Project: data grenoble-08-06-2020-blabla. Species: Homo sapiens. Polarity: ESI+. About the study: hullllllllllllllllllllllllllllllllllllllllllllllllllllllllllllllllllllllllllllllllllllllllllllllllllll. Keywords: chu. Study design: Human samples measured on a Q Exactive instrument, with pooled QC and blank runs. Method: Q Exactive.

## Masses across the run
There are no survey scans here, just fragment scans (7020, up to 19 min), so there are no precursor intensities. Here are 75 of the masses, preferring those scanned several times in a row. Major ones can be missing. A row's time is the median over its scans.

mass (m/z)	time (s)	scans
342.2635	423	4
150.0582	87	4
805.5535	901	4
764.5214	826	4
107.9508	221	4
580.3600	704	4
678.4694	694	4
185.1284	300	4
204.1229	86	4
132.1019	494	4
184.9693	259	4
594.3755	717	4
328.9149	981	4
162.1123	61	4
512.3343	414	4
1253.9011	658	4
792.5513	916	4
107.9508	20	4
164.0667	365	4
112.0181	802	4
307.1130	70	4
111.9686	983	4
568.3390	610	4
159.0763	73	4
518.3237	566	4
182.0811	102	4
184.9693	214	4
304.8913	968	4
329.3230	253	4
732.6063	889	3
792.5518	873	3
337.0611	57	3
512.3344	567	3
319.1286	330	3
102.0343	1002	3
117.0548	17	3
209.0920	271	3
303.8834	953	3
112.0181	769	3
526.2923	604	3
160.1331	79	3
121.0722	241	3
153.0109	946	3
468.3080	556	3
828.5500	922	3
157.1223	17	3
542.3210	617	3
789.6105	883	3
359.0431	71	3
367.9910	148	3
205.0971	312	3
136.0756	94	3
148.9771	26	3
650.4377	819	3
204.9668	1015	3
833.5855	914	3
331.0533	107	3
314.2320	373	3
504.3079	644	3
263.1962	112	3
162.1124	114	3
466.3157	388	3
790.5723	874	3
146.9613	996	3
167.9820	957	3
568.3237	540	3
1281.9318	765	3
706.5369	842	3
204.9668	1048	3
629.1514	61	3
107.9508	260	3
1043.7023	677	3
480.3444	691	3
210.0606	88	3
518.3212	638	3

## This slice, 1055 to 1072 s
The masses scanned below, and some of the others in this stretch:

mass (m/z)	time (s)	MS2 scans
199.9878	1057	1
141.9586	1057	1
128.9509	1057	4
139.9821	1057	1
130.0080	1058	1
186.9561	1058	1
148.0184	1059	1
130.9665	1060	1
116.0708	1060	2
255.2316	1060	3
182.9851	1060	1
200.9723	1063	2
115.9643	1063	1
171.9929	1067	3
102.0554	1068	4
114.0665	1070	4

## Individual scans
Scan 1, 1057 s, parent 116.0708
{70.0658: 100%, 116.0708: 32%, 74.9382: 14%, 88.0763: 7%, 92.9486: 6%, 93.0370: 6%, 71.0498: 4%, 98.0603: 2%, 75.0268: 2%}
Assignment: [M+H]+ of C5H9NO2; probably Proline, O=C(O)C1CCCN1 or a near isomer. Estimated probability 0.71.
Fragment ions: 116.0708 C5H10NO2+ (precursor); 88.0763 C4H10NO+ (loss of CO); 70.0658 C4H8N+ (loss of CH2O2)
Chance of each structure for C5H9NO2 [M+H]+: 36% Proline, O=C(O)C1CCCN1; 64% not listed

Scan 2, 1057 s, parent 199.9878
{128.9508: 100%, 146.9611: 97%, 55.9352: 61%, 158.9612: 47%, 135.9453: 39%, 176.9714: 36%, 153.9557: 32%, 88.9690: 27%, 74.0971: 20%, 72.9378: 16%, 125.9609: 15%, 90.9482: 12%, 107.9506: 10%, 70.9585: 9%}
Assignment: Likely inorganic or metal-containing ion. Estimated probability 0.80.

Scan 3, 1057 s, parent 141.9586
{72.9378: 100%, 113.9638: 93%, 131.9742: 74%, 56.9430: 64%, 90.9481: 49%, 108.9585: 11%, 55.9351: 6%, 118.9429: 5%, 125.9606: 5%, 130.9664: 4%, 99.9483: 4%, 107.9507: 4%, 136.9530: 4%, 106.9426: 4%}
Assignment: Likely inorganic or metal-containing ion. Estimated probability 0.80.

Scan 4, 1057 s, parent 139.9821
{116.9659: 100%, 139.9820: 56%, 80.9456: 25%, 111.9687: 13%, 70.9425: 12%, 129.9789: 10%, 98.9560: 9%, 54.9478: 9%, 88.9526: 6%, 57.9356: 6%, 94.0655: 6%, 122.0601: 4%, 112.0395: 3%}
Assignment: Likely inorganic or metal-containing ion. Estimated probability 0.80.

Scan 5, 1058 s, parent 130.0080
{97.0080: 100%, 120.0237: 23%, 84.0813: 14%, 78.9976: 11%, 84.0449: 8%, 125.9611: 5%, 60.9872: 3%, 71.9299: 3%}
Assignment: Likely aluminium adduct ion: AlC3H5NO3+. Estimated probability 0.52.

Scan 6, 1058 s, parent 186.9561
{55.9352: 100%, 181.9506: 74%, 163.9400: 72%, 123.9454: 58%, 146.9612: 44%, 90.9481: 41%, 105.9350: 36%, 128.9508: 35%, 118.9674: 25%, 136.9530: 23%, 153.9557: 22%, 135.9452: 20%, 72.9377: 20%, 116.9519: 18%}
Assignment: Likely inorganic or metal-containing ion. Estimated probability 0.80.

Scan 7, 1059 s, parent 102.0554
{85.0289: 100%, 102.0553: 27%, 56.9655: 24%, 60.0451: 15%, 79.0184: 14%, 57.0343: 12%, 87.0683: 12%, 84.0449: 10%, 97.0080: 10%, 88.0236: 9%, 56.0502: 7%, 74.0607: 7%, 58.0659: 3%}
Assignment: Likely formula C4H7NO2 ([M+H]+, ion C4H8NO2+). Estimated probability 0.75.
Fragment ions: 102.0553 C4H8NO2+ (precursor); 85.0289 C4H5O2+ (loss of NH3); 84.0449 C4H6NO+ (loss of H2O); 74.0607 C3H8NO+ (loss of CO); 60.0451 C2H6NO+ (loss of C2H2O); 57.0343 C3H5O+ (loss of CH3NO); 56.0502 C3H6N+ (loss of CH2O2)
Chance of each structure for C4H7NO2 [M+H]+: 17% Acetoacetamide, CC(=O)CC(N)=O; 83% not listed

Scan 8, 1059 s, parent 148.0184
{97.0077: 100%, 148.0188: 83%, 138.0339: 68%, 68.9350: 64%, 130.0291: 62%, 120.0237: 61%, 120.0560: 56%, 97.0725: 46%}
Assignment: Likely aluminium adduct ion: AlC4H6N2ONa+. Estimated probability 0.58.

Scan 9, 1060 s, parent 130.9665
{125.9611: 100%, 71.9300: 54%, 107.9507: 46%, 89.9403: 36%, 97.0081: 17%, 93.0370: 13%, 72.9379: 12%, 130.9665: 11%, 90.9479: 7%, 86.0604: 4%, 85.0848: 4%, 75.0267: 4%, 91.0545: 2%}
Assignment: Likely inorganic or metal-containing ion. Estimated probability 0.80.

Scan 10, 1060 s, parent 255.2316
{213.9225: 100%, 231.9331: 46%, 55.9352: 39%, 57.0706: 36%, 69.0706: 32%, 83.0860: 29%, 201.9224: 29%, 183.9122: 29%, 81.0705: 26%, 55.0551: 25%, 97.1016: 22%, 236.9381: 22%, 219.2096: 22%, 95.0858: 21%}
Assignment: Ion formula C16H31O2+; adduct and structure open.

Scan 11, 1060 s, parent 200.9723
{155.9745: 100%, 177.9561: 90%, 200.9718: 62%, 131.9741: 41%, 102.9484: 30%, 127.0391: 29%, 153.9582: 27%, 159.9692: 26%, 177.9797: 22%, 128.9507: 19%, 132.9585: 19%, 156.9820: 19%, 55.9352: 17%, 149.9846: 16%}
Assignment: Likely inorganic or metal-containing ion. Estimated probability 0.80.

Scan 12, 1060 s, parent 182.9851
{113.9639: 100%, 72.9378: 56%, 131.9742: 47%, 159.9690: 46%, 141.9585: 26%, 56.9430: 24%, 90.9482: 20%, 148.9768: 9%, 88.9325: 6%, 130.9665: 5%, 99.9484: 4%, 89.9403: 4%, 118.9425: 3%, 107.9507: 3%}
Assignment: Likely inorganic or metal-containing ion. Estimated probability 0.80.

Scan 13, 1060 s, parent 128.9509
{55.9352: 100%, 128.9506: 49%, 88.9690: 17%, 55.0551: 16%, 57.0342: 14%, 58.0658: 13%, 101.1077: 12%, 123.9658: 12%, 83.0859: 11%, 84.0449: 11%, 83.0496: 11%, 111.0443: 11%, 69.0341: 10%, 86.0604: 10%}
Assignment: Likely inorganic or metal-containing ion. This scan alone may not settle the call. Estimated probability 0.78.

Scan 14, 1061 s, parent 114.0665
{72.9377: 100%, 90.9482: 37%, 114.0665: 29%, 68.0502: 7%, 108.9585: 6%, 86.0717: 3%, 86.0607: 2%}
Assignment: Best ion formula, uncertain: C4H8N3O+. This scan alone may not settle the call. Much of the strong signal is not assigned to this ion.

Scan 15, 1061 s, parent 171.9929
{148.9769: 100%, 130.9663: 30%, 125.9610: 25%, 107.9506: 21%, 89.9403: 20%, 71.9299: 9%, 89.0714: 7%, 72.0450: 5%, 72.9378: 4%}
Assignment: Likely inorganic or metal-containing ion. Estimated probability 0.80.

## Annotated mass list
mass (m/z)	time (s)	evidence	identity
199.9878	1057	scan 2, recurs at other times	probably an inorganic or metal-containing ion (perhaps background, or a peak's tail)
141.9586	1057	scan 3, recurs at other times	probably an inorganic or metal-containing ion (perhaps background, or a peak's tail)
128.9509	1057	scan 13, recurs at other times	probably an inorganic or metal-containing ion (perhaps background, or a peak's tail)
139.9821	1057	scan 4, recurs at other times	probably an inorganic or metal-containing ion (perhaps background, or a peak's tail)
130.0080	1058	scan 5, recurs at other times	probably an aluminium adduct ion (perhaps background, or a peak's tail)
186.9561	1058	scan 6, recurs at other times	probably an inorganic or metal-containing ion (perhaps background, or a peak's tail)
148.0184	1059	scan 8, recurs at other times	probably an aluminium adduct ion (perhaps background, or a peak's tail)
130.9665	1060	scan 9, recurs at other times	probably an inorganic or metal-containing ion (perhaps background, or a peak's tail)
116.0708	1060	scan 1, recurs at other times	likely Proline or an isomer, C5H9NO2 [M+H]+ (perhaps background, or a peak's tail)
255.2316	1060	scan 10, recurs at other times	probably C16H31O2+ (perhaps background, or a peak's tail)
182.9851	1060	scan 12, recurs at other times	probably an inorganic or metal-containing ion (perhaps background, or a peak's tail)
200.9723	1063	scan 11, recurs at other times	probably an inorganic or metal-containing ion (perhaps background, or a peak's tail)
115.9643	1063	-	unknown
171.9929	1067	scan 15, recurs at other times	probably an inorganic or metal-containing ion (perhaps background, or a peak's tail)
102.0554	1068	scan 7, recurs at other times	probably C4H7NO2 [M+H]+ (perhaps background, or a peak's tail)
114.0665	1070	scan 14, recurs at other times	tentatively C4H8N3O+ (the spectrum may be mixed) (perhaps background, or a peak's tail)